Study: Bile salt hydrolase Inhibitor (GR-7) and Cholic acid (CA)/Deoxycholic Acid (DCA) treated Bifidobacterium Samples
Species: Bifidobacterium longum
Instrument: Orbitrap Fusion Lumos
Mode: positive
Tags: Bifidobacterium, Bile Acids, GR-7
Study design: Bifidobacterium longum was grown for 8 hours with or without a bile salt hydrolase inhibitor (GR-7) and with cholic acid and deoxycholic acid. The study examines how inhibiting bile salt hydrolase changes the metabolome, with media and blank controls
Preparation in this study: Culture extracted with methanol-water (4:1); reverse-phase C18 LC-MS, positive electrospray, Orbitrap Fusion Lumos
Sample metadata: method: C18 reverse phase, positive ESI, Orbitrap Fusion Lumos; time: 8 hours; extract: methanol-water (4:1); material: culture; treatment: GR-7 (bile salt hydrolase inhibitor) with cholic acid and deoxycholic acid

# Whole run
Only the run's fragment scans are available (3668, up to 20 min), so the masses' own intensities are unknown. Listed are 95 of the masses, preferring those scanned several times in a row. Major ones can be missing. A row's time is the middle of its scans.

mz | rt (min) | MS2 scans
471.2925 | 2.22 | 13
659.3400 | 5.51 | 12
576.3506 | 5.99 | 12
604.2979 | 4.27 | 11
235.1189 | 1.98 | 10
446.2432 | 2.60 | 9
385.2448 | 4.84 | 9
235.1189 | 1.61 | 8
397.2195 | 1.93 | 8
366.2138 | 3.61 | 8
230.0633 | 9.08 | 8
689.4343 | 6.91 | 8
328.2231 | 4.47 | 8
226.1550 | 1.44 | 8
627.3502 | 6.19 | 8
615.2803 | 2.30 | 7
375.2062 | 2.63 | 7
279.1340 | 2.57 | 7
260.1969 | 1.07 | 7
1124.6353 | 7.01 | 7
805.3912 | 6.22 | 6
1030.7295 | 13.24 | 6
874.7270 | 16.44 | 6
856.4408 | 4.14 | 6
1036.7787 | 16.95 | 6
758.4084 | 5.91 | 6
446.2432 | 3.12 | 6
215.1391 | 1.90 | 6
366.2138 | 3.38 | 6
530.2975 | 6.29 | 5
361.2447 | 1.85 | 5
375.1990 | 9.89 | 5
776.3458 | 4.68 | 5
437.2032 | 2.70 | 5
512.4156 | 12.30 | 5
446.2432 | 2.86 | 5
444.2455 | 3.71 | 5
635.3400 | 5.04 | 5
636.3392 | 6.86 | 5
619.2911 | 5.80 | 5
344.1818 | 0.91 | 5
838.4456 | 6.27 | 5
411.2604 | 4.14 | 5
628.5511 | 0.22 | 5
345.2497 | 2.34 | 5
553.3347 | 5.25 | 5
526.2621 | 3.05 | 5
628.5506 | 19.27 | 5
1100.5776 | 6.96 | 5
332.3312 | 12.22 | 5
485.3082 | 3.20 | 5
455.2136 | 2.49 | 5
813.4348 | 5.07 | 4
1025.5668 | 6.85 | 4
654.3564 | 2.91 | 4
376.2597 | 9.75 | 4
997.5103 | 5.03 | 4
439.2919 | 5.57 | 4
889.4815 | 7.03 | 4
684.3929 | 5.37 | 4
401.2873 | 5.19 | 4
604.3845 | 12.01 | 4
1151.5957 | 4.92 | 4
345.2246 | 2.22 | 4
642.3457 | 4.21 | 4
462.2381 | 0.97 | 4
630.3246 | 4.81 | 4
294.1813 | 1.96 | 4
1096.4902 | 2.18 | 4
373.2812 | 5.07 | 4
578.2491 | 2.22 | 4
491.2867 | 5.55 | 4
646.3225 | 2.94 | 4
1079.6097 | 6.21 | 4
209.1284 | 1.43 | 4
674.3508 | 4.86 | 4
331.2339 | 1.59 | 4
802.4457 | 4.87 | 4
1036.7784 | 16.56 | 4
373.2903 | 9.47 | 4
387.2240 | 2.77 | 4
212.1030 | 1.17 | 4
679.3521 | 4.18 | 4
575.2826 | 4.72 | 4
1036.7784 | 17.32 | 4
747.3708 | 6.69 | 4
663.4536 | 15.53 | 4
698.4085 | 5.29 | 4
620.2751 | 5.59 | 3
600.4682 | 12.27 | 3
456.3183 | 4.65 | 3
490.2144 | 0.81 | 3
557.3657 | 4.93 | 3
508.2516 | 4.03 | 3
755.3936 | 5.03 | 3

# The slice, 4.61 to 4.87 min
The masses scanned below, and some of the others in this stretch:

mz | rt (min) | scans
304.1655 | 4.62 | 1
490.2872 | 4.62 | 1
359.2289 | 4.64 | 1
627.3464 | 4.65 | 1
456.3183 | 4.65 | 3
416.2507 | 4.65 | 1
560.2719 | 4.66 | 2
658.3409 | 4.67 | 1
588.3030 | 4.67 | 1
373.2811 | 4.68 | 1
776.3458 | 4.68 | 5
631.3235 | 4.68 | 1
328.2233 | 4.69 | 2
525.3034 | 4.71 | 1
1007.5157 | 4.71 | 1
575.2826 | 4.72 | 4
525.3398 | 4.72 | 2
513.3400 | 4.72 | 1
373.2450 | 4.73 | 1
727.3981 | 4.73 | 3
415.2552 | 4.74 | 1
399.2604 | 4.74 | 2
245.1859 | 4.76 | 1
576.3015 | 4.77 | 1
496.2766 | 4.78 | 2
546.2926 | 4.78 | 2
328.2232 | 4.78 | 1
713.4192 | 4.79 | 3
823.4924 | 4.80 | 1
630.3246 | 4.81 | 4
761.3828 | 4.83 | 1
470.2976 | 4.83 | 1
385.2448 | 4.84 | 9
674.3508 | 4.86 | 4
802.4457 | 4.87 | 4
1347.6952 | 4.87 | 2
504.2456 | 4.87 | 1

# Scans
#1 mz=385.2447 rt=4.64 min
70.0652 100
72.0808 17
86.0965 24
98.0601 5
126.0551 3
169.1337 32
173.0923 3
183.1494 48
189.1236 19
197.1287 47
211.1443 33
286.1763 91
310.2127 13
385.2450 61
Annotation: Ion C18H33N4O5+, likely [M+H]+ of C18H32N4O5; structure open. Estimated probability 1.00.
Ranked candidates for C18H32N4O5 [M+H]+:
  14% CC(C)CC(NC(=O)C1CCCN1C(=O)C(N)C(C)C)C(=O)NCC(=O)O (in silico)
  5% CCC(C)C(NC(=O)C1CCCN1C(=O)C(N)C(C)C)C(=O)NCC(=O)O (in silico)
  81% none of these
Peak assignments:
  70.0652 C4H8N+
  72.0808 C4H10N+
  86.0965 C5H12N+
  98.0601 C5H8NO+
  169.1337 C9H17N2O+
  183.1494 C10H19N2O+
  189.1236 C8H17N2O3+
  197.1287 C10H17N2O2+
  211.1443 C11H19N2O2+
  286.1763 C13H24N3O4+ (C5H9NO lost)
  310.2127 C16H28N3O3+ (C2H5NO2 lost)
  385.2450 C18H33N4O5+ (precursor)

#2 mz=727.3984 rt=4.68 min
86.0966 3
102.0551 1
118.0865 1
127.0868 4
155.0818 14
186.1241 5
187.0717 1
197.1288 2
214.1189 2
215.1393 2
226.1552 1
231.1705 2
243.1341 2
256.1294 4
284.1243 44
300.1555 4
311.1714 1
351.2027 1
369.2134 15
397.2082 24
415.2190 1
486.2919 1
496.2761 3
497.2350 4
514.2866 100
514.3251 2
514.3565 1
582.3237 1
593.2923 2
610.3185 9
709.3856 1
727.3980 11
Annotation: Ion C32H55N8O11+, likely [M+H]+ of C32H54N8O11; structure open. Estimated probability 0.95. Likely class: Carboxylic acids and derivatives.
Ranked candidates for C32H54N8O11 [M+H]+:
  8% CCC(C)C(NC(=O)C(CCC(=O)O)NC(=O)CNC(=O)C1CCCN1C(=O)C(NC(=O)C(N)CC(N)=O)C(C)C)C(=O)NC(C(=O)O)C(C)C (in silico)
  3% CC(C)CC(NC(=O)C(CCC(=O)O)NC(=O)CNC(=O)C1CCCN1C(=O)C(NC(=O)C(N)CC(N)=O)C(C)C)C(=O)NC(C(=O)O)C(C)C (in silico)
  89% none of these
Peak assignments:
  127.0868 C6H11N2O+
  155.0818 C7H11N2O2+
  186.1241 C8H16N3O2+
  514.2866 C23H40N5O8+
  610.3185 C27H44N7O9+
  727.3980 C32H55N8O11+ (precursor)

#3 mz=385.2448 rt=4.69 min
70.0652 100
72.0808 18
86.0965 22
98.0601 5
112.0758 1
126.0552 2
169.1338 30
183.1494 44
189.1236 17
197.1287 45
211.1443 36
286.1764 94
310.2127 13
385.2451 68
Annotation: Ion C18H33N4O5+, likely [M+H]+ of C18H32N4O5; structure open. Estimated probability 1.00.
Ranked candidates for C18H32N4O5 [M+H]+:
  14% CC(C)CC(NC(=O)C1CCCN1C(=O)C(N)C(C)C)C(=O)NCC(=O)O (in silico)
  5% CCC(C)C(NC(=O)C1CCCN1C(=O)C(N)C(C)C)C(=O)NCC(=O)O (in silico)
  81% none of these
Peak assignments:
  70.0652 C4H8N+
  72.0808 C4H10N+
  86.0965 C5H12N+
  98.0601 C5H8NO+
  169.1338 C9H17N2O+
  183.1494 C10H19N2O+
  189.1236 C8H17N2O3+
  197.1287 C10H17N2O2+
  211.1443 C11H19N2O2+
  286.1764 C13H24N3O4+ (C5H9NO lost)
  310.2127 C16H28N3O3+ (C2H5NO2 lost)
  385.2451 C18H33N4O5+ (precursor)

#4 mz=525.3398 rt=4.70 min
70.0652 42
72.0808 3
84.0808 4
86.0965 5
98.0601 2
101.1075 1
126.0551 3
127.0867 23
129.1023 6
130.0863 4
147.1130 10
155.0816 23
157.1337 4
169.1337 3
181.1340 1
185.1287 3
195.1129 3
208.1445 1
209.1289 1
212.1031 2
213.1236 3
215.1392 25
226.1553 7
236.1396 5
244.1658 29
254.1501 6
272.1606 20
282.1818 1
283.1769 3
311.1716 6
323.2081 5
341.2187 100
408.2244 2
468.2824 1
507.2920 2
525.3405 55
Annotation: Ion C25H45N6O6+, likely [M+H]+ of C25H44N6O6; structure open. Estimated probability 0.99.
Ranked candidates for C25H44N6O6 [M+H]+:
  7% CCC(C)C(NC(=O)C(C)N)C(=O)N1CCCC1C(=O)N1CCCC1C(=O)NC(CCCCN)C(=O)O (in silico)
  4% CC(C)CC(NC(=O)C(C)N)C(=O)N1CCCC1C(=O)N1CCCC1C(=O)NC(CCCCN)C(=O)O (in silico)
  89% none of these
Peak assignments:
  70.0652 C4H8N+
  84.0808 C5H10N+
  86.0965 C5H12N+
  127.0867 C6H11N2O+
  129.1023 C6H13N2O+
  130.0863 C6H12NO2+
  147.1130 C6H15N2O2+
  155.0816 C7H11N2O2+
  157.1337 C8H17N2O+
  215.1392 C10H19N2O3+
  226.1553 C11H20N3O2+
  236.1396 C12H18N3O2+
  244.1658 C11H22N3O3+
  254.1501 C12H20N3O3+
  272.1606 C12H22N3O4+
  311.1716 C14H23N4O4+
  323.2081 C16H27N4O3+
  341.2187 C16H29N4O4+
  525.3405 C25H45N6O6+ (precursor)

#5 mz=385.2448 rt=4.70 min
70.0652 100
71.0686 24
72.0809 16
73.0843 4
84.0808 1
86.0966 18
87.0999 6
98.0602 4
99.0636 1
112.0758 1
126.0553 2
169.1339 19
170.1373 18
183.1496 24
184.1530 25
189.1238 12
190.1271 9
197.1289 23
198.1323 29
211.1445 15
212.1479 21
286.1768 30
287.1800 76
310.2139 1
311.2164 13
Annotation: Ion C18H33N4O5+, likely [M+H]+ of C18H32N4O5; structure open. Estimated probability 1.00.
Peak assignments:
  70.0652 C4H8N+
  72.0809 C4H10N+
  86.0966 C5H12N+
  98.0602 C5H8NO+
  169.1339 C9H17N2O+
  183.1496 C10H19N2O+
  189.1238 C8H17N2O3+
  197.1289 C10H17N2O2+
  211.1445 C11H19N2O2+
  286.1768 C13H24N3O4+ (C5H9NO lost)

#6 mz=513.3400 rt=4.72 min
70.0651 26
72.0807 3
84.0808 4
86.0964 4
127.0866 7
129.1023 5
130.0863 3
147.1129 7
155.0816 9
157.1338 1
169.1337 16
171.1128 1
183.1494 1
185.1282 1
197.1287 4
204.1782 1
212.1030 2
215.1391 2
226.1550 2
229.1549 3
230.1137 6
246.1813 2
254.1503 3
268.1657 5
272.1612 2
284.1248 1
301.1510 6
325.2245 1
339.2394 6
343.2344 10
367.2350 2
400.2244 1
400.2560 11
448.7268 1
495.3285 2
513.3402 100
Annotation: Ion C24H45N6O6+, likely [M+H]+ of C24H44N6O6; structure open. Estimated probability 1.00.
Peak assignments:
  70.0651 C4H8N+
  72.0807 C4H10N+
  84.0808 C5H10N+
  86.0964 C5H12N+
  127.0866 C6H11N2O+
  129.1023 C6H13N2O+
  130.0863 C6H12NO2+
  147.1129 C6H15N2O2+
  155.0816 C7H11N2O2+
  157.1338 C8H17N2O+
  169.1337 C9H17N2O+
  197.1287 C10H17N2O2+
  212.1030 C9H14N3O3+
  215.1391 C10H19N2O3+
  226.1550 C11H20N3O2+
  229.1549 C11H21N2O3+
  230.1137 C9H16N3O4+
  246.1813 C11H24N3O3+
  254.1503 C12H20N3O3+
  268.1657 C13H22N3O3+
  301.1510 C12H21N4O5+
  339.2394 C17H31N4O3+
  343.2344 C16H31N4O4+
  400.2560 C18H34N5O5+
  495.3285 C24H43N6O5+ (H2O lost)
  513.3402 C24H45N6O6+ (precursor)

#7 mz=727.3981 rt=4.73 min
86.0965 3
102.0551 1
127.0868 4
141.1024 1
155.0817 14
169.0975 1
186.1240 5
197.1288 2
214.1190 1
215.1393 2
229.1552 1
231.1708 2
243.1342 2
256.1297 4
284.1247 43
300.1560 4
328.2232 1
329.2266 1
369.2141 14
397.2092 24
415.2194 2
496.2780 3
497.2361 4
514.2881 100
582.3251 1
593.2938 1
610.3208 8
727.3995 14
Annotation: Ion C32H55N8O11+, likely [M+H]+ of C32H54N8O11; structure open. Estimated probability 0.95.
Ranked candidates for C32H54N8O11 [M+H]+:
  8% CCC(C)C(NC(=O)C(CCC(=O)O)NC(=O)CNC(=O)C1CCCN1C(=O)C(NC(=O)C(N)CC(N)=O)C(C)C)C(=O)NC(C(=O)O)C(C)C (in silico)
  3% CC(C)CC(NC(=O)C(CCC(=O)O)NC(=O)CNC(=O)C1CCCN1C(=O)C(NC(=O)C(N)CC(N)=O)C(C)C)C(=O)NC(C(=O)O)C(C)C (in silico)
  89% none of these
Peak assignments:
  155.0817 C7H11N2O2+
  186.1240 C8H16N3O2+
  369.2141 C18H25N8O+
  397.2092 C19H25N8O2+
  727.3995 C32H55N8O11+ (precursor)

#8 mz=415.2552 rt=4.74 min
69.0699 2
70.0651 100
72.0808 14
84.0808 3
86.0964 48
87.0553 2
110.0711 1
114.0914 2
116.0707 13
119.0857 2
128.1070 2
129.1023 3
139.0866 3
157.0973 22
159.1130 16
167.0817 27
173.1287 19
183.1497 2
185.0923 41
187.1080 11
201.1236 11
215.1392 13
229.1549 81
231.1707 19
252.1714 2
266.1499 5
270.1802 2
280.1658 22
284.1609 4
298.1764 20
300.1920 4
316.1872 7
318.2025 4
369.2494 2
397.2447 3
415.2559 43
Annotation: Ion C19H35N4O6+, likely [M+H]+ of C19H34N4O6; structure open. Estimated probability 0.96. Likely class: Polypeptides.
Ranked candidates for C19H34N4O6 [M+H]+:
  17% CCC(C)C(NC(=O)C(CO)NC(=O)C1CCCN1)C(=O)NC(C(=O)O)C(C)C (in silico)
  3% CC(C)CC(NC(=O)C(CO)NC(=O)C1CCCN1)C(=O)NC(C(=O)O)C(C)C (in silico)
  80% none of these
Peak assignments:
  70.0651 C4H8N+
  72.0808 C4H10N+
  86.0964 C5H12N+
  116.0707 C5H10NO2+
  157.0973 C7H13N2O2+
  159.1130 C7H15N2O2+
  167.0817 C8H11N2O2+
  173.1287 C8H17N2O2+
  185.0923 C8H13N2O3+
  187.1080 C8H15N2O3+
  201.1236 C9H17N2O3+
  215.1392 C10H19N2O3+
  229.1549 C11H21N2O3+
  231.1707 C11H23N2O3+
  266.1499 C13H20N3O3+
  280.1658 C14H22N3O3+
  298.1764 C14H24N3O4+
  316.1872 C14H26N3O5+ (C5H9NO lost)
  318.2025 C14H28N3O5+ (C5H7NO lost)
  415.2559 C19H35N4O6+ (precursor)

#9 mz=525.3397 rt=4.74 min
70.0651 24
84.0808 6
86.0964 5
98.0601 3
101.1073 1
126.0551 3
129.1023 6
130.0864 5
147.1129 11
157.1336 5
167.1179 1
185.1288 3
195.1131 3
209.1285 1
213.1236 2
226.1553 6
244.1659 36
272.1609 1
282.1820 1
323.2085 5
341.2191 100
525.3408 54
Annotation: Ion C25H45N6O6+, likely [M+H]+ of C25H44N6O6; structure open. Estimated probability 0.99.
Ranked candidates for C25H44N6O6 [M+H]+:
  15% CCC(C)C(NC(=O)C(C)N)C(=O)N1CCCC1C(=O)N1CCCC1C(=O)NC(CCCCN)C(=O)O (in silico)
  9% CC(C)CC(NC(=O)C(C)N)C(=O)N1CCCC1C(=O)N1CCCC1C(=O)NC(CCCCN)C(=O)O (in silico)
  76% none of these
Peak assignments:
  70.0651 C4H8N+
  84.0808 C5H10N+
  86.0964 C5H12N+
  129.1023 C6H13N2O+
  130.0864 C6H12NO2+
  147.1129 C6H15N2O2+
  157.1336 C8H17N2O+
  226.1553 C11H20N3O2+
  244.1659 C11H22N3O3+
  341.2191 C18H31NO5+•
  525.3408 C25H45N6O6+ (precursor)

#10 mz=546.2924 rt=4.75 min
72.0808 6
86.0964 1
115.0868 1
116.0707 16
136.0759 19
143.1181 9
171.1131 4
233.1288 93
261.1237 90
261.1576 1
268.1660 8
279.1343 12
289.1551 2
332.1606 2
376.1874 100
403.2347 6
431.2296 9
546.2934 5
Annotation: Ion C27H40N5O7+, likely [M+H]+ of C27H39N5O7; structure open. Estimated probability 0.98.
Ranked candidates for C27H39N5O7 [M+H]+:
  9% CC(N)C(=O)NC(C(=O)N1CCCC1C(=O)NC(Cc1ccc(O)cc1)C(=O)N1CCCC1C(=O)O)C(C)C
  3% CCC(C)C(NC(=O)CN)C(=O)N1CCCC1C(=O)NC(Cc1ccc(O)cc1)C(=O)N1CCCC1C(=O)O (in silico)
  88% none of these
Peak assignments:
  72.0808 C4H10N+
  116.0707 C5H10NO2+
  136.0759 C8H10NO+
  143.1181 C7H15N2O+
  171.1131 C8H15N2O2+
  233.1288 C13H17N2O2+
  261.1237 C14H17N2O3+
  268.1660 C13H22N3O3+
  279.1343 C14H19N2O4+
  546.2934 C27H40N5O7+ (precursor)

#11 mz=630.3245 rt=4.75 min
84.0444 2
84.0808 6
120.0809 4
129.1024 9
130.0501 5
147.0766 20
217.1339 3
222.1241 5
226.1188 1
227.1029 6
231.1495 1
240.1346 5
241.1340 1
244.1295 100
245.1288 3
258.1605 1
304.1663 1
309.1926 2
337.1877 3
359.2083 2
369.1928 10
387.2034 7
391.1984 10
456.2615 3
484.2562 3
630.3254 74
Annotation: Ion C30H44N7O8+, likely [M+H]+ of C30H43N7O8; structure open. Estimated probability 0.97.
Ranked candidates for C30H43N7O8 [M+H]+:
  23% NCCCCC(NC(=O)C1CCC(=O)N1)C(=O)NC(Cc1ccccc1)C(=O)N1CCCC1C(=O)NC(CCC(N)=O)C(=O)O (in silico)
  77% none of these
Peak assignments:
  84.0808 C5H10N+
  120.0809 C8H10N+
  129.1024 C6H13N2O+
  130.0501 C5H8NO3+
  147.0766 C5H11N2O3+
  222.1241 C11H16N3O2+
  240.1346 C11H18N3O3+
  630.3254 C30H44N7O8+ (precursor)

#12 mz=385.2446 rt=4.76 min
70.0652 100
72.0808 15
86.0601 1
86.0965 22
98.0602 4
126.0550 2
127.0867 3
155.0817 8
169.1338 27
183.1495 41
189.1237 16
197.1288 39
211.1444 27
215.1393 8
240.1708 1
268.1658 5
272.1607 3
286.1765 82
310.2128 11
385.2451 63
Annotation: Ion C18H33N4O5+, likely [M+H]+ of C18H32N4O5; structure open. Estimated probability 1.00.
Ranked candidates for C18H32N4O5 [M+H]+:
  14% CC(C)CC(NC(=O)C1CCCN1C(=O)C(N)C(C)C)C(=O)NCC(=O)O (in silico)
  5% CCC(C)C(NC(=O)C1CCCN1C(=O)C(N)C(C)C)C(=O)NCC(=O)O (in silico)
  81% none of these
Peak assignments:
  70.0652 C4H8N+
  72.0808 C4H10N+
  86.0965 C5H12N+
  155.0817 C7H11N2O2+
  169.1338 C9H17N2O+
  183.1495 C10H19N2O+
  189.1237 C8H17N2O3+
  197.1288 C10H17N2O2+
  211.1444 C11H19N2O2+
  215.1393 C10H19N2O3+
  268.1658 C13H22N3O3+
  286.1765 C13H24N3O4+ (C5H9NO lost)
  310.2128 C16H28N3O3+ (C2H5NO2 lost)
  385.2451 C18H33N4O5+ (precursor)

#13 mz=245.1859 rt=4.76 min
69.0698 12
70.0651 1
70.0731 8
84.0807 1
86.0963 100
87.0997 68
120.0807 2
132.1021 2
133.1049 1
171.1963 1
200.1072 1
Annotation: Ion C12H25N2O3+, likely [M+H]+ of C12H24N2O3; structure open. Estimated probability 0.94.
Ranked candidates for C12H24N2O3 [M+H]+:
  6% Isoleucylisoleucine, CCC(C)C(N)C(=O)NC(C(=O)O)C(C)CC
  5% Leucylleucine, CC(C)CC(N)C(=O)NC(CC(C)C)C(=O)O
  5% H-Leu-Ile-OH, CCC(C)C(NC(=O)C(N)CC(C)C)C(=O)O
  4% H-Ile-Leu-OH, CCC(C)C(N)C(=O)NC(CC(C)C)C(=O)O
  80% none of these
Peak assignments:
  69.0698 C5H9+
  86.0963 C5H12N+

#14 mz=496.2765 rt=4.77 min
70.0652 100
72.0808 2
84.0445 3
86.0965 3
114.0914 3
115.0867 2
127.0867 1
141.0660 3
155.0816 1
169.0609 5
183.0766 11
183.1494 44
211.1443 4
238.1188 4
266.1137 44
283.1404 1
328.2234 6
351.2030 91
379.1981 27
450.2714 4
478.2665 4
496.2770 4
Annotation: Ion C23H38N5O7+, likely [M+H]+ of C23H37N5O7; structure open. Estimated probability 0.94.
Ranked candidates for C23H37N5O7 [M+H]+:
  8% CCC(C)C(NC(=O)C1CCCN1C(=O)CNC(=O)C1CCC(=O)N1)C(=O)NC(C(=O)O)C(C)C (in silico)
  6% CC(C)CC(NC(=O)C1CCCN1C(=O)CNC(=O)C1CCC(=O)N1)C(=O)NC(C(=O)O)C(C)C (in silico)
  86% none of these
Peak assignments:
  70.0652 C4H8N+
  169.0609 C7H9N2O3+
  183.0766 C8H11N2O3+
  183.1494 C10H19N2O+
  266.1137 C12H16N3O4+
  328.2234 C16H30N3O4+
  351.2030 C17H27N4O4+
  379.1981 C18H27N4O5+
  450.2714 C22H36N5O5+ (CH2O2 lost)
  478.2665 C23H36N5O6+ (H2O lost)
  496.2770 C23H38N5O7+ (precursor)

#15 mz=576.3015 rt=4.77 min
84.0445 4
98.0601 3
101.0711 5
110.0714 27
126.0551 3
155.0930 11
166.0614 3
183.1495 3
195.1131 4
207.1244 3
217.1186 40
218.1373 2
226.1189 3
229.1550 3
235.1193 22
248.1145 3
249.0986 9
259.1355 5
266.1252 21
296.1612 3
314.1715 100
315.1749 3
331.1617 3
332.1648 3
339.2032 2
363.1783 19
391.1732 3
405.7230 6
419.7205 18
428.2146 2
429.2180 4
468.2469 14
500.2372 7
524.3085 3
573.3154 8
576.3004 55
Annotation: Low-mass fragments fit 155.0930 C6H11N4O+, 110.0714 C5H8N3+. Often a marker: 110.0714 (histidine immonium); isomers are possible.

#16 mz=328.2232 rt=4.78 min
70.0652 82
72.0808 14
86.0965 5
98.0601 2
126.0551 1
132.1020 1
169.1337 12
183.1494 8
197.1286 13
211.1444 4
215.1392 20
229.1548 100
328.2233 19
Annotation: The ion is C16H30N3O4+. Estimated probability 1.00. Likely class: Carboxylic acids and derivatives.
Peak assignments:
  70.0652 C4H8N+
  72.0808 C4H10N+
  86.0965 C5H12N+
  169.1337 C9H17N2O+
  183.1494 C10H19N2O+
  197.1286 C10H17N2O2+
  211.1444 C11H19N2O2+
  215.1392 C10H19N2O3+
  229.1548 C11H21N2O3+ (C5H9NO lost)
  328.2233 C16H30N3O4+ (precursor)

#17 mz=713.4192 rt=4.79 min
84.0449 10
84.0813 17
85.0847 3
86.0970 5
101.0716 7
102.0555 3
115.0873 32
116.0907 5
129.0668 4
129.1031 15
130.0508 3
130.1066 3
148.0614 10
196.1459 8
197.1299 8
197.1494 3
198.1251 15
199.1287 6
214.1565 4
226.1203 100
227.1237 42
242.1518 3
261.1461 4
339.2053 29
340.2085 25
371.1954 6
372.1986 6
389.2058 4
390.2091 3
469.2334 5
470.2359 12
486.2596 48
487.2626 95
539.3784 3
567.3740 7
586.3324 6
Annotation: Best ion formula, uncertain: C32H57N8O10+. Estimated probability 0.77.
Peak assignments:
  84.0449 C4H6NO+
  84.0813 C5H10N+
  86.0970 C5H12N+
  101.0716 C4H9N2O+
  115.0873 C5H11N2O+
  129.1031 C6H13N2O+
  148.0614 C6H6N5+
  261.1461 C12H17N6O+
  339.2053 C19H25N5O+•
  371.1954 C21H27N2O4+
  372.1986 C14H26N7O5+
  389.2058 C21H29N2O5+
  470.2359 C19H32N7O7+
  487.2626 C19H35N8O7+
  567.3740 C29H51N4O7+
  586.3324 C28H48N3O10+

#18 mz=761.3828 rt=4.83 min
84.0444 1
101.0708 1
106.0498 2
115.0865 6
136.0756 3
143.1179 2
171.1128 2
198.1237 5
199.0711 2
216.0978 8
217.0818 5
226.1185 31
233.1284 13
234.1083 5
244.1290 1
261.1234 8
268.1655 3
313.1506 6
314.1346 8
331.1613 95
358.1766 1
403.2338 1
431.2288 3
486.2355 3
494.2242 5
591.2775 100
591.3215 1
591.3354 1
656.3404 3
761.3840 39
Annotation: Ion C35H53N8O11+, likely [M+H]+ of C35H52N8O11; structure open. Estimated probability 0.98.
Peak assignments:
  115.0865 C5H11N2O+
  198.1237 C9H16N3O2+
  216.0978 C8H14N3O4+
  217.0818 C8H13N2O5+
  226.1185 C10H16N3O3+
  233.1284 C13H17N2O2+
  234.1083 C8H16N3O5+
  261.1234 C14H17N2O3+
  313.1506 C13H21N4O5+
  314.1346 C13H20N3O6+
  494.2242 C22H32N5O8+
  591.2775 C27H39N6O9+
  761.3840 C35H53N8O11+ (precursor)

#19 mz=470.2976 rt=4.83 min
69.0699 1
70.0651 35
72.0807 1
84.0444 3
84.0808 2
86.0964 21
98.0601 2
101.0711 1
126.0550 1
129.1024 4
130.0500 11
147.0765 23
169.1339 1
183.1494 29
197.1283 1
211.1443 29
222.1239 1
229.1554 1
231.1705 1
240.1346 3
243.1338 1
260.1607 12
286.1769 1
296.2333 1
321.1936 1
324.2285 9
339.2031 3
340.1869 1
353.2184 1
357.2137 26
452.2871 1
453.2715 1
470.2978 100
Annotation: Ion C22H40N5O6+, likely [M+H]+ of C22H39N5O6; structure open. Estimated probability 0.99. Likely class: Polypeptides.
Peak assignments:
  70.0651 C4H8N+
  84.0444 C4H6NO+
  84.0808 C5H10N+
  86.0964 C5H12N+
  98.0601 C5H8NO+
  129.1024 C6H13N2O+
  130.0500 C5H8NO3+
  147.0765 C5H11N2O3+
  183.1494 C10H19N2O+
  211.1443 C11H19N2O2+
  240.1346 C11H18N3O3+
  260.1607 C11H22N3O4+
  324.2285 C17H30N3O3+
  339.2031 C16H27N4O4+
  357.2137 C16H29N4O5+
  470.2978 C22H40N5O6+ (precursor)

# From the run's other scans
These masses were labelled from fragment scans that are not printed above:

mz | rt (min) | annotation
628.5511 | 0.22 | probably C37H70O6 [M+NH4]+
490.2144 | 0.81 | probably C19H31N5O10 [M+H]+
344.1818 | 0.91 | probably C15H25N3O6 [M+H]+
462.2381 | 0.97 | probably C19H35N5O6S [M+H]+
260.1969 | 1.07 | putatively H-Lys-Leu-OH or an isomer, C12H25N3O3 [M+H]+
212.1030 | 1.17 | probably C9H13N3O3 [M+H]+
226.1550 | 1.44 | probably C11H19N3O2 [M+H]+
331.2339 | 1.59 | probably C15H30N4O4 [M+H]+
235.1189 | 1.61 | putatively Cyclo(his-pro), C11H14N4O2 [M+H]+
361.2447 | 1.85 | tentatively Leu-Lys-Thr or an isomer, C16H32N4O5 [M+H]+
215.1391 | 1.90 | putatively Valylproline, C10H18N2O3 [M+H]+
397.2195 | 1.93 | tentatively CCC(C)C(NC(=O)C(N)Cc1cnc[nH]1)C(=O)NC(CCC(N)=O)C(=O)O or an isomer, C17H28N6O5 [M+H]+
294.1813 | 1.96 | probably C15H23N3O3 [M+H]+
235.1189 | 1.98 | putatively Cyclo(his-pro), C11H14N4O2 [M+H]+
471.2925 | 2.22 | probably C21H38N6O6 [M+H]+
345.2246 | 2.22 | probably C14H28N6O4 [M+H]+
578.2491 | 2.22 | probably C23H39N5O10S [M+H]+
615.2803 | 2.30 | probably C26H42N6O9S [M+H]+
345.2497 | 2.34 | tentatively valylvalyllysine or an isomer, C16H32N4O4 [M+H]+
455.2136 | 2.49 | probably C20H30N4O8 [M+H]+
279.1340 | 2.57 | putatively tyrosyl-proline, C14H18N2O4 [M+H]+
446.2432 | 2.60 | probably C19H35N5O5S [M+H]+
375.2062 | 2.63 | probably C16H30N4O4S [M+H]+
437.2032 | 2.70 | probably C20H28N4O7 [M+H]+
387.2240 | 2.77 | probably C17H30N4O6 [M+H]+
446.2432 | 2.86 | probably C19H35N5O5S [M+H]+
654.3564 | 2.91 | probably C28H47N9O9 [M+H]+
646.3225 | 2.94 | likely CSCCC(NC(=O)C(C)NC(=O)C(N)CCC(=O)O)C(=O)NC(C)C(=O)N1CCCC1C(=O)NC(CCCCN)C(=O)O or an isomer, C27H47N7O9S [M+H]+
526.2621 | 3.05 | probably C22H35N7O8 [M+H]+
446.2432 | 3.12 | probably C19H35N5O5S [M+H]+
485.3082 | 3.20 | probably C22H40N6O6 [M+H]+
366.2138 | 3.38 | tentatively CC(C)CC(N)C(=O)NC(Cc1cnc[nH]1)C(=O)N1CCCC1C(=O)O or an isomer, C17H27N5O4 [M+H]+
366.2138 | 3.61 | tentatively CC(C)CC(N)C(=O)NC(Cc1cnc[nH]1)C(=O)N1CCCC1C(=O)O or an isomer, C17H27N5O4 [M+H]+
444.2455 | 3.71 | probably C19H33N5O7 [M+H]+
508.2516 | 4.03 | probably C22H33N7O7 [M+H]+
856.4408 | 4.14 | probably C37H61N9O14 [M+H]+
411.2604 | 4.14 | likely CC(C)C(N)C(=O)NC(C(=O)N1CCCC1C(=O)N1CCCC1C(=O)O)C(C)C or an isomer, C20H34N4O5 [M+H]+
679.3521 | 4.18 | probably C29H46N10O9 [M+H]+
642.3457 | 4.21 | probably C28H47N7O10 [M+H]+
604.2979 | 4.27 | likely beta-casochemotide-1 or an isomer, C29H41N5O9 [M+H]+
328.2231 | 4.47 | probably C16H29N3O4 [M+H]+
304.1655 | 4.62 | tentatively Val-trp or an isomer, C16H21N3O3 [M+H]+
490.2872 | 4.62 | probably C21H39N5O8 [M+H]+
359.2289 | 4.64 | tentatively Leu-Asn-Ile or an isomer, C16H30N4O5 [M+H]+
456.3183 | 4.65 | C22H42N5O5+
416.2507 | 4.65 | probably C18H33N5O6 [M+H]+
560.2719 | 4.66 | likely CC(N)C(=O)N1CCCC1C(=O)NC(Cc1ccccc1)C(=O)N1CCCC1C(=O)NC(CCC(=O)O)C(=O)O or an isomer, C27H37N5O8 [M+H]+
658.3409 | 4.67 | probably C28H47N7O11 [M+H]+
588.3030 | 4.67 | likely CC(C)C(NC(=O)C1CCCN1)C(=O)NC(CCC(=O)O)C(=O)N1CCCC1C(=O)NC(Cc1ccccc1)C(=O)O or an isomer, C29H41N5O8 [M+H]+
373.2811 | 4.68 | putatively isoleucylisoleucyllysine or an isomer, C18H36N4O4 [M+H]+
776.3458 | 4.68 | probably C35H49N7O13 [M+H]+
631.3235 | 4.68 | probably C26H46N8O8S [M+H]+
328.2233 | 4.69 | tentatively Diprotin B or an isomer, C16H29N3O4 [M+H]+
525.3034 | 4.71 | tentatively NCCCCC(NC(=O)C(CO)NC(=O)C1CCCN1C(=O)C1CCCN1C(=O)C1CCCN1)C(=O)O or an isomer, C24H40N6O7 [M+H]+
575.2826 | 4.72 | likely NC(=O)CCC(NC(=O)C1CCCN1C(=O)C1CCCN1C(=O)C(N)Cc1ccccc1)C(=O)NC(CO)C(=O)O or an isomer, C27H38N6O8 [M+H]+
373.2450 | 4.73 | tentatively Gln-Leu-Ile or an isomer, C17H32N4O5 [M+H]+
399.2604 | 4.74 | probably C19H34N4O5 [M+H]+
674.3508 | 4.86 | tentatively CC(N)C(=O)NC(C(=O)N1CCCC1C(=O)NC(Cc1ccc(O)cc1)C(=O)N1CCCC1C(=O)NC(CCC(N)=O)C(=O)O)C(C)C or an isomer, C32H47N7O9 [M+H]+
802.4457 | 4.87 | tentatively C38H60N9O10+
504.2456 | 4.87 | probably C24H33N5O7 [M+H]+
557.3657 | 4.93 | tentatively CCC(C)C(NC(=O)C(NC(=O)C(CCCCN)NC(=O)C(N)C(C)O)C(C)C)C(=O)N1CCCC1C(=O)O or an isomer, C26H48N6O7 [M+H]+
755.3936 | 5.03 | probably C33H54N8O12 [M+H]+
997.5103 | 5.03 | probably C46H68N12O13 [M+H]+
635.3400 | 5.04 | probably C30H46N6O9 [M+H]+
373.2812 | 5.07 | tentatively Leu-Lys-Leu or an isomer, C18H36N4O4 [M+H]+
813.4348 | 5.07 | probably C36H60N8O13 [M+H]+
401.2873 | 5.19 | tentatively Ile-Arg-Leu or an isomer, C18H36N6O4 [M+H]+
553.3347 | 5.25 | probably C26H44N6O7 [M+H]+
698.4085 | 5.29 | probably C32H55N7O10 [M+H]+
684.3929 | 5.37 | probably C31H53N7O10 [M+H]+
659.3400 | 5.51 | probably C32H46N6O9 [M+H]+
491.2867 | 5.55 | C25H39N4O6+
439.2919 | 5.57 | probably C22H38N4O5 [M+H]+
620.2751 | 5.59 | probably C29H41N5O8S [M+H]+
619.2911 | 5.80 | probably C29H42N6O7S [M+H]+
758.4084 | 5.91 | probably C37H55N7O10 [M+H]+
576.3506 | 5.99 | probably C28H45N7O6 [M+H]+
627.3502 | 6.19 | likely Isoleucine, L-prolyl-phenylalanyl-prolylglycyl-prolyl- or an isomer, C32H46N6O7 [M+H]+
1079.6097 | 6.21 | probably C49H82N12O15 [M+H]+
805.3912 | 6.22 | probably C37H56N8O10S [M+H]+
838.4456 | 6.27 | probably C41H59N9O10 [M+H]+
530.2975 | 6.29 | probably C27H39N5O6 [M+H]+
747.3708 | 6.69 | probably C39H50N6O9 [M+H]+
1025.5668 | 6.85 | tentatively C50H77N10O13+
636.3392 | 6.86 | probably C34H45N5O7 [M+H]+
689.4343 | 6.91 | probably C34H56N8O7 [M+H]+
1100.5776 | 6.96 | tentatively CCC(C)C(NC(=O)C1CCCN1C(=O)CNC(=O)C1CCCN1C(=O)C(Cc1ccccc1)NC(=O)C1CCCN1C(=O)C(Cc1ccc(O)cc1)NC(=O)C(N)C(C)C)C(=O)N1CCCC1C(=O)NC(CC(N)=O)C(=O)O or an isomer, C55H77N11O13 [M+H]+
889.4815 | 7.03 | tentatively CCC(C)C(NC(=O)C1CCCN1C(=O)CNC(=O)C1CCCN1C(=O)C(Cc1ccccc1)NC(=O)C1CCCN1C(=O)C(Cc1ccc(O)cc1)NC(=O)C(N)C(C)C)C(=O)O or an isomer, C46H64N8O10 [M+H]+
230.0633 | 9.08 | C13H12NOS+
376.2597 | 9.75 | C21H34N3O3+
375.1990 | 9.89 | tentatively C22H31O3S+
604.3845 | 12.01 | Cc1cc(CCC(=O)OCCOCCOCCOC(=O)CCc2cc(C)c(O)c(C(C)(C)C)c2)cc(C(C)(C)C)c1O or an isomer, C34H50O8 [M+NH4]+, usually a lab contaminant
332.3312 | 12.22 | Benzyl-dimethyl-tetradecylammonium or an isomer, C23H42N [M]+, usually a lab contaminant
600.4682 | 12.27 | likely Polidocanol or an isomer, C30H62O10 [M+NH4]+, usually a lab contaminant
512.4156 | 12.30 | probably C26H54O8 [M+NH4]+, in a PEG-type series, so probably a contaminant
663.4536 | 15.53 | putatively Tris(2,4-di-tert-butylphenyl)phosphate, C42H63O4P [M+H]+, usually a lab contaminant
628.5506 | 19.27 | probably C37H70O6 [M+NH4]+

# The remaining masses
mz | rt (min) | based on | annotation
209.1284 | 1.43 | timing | probably [M+H-NH3]+ of the molecule that gives 226.1550 (C11H19N3O2)
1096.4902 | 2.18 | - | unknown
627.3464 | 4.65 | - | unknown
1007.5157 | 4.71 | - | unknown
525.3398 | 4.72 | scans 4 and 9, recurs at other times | probably C25H44N6O6 [M+H]+ (perhaps background, or a peak's tail)
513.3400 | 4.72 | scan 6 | probably C24H44N6O6 [M+H]+
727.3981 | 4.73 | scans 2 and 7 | probably C32H54N8O11 [M+H]+
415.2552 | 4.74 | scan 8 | probably C19H34N4O6 [M+H]+
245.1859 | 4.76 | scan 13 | probably C12H24N2O3 [M+H]+
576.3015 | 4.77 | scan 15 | unknown
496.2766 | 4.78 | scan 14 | probably C23H37N5O7 [M+H]+
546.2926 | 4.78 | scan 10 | probably C27H39N5O7 [M+H]+
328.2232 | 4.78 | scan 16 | C16H30N3O4+
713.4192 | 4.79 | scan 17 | tentatively C32H57N8O10+
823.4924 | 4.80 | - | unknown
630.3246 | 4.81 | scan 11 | probably C30H43N7O8 [M+H]+
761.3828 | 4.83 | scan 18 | probably C35H52N8O11 [M+H]+
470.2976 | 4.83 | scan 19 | probably C22H39N5O6 [M+H]+
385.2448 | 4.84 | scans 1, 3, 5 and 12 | probably C18H32N4O5 [M+H]+
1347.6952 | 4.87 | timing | probably [2M+H]+ of the molecule that gives 674.3508 (C32H47N7O9)
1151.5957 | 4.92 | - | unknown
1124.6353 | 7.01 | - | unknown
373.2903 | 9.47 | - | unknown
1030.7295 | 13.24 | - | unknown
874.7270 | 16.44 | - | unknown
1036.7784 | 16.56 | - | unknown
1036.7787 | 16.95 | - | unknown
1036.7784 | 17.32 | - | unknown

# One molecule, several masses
- At 1.44 min, 2 masses probably come from one molecule, C11H19N3O2: 226.1550 [M+H]+ and 209.1284 [M+H-NH3]+.
- At 4.86 min, 2 masses probably come from one molecule, tentatively CC(N)C(=O)NC(C(=O)N1CCCC1C(=O)NC(Cc1ccc(O)cc1)C(=O)N1CCCC1C(=O)NC(CCC(N)=O)C(=O)O)C(C)C or an isomer (C32H47N7O9): 674.3508 [M+H]+ and 1347.6952 [2M+H]+.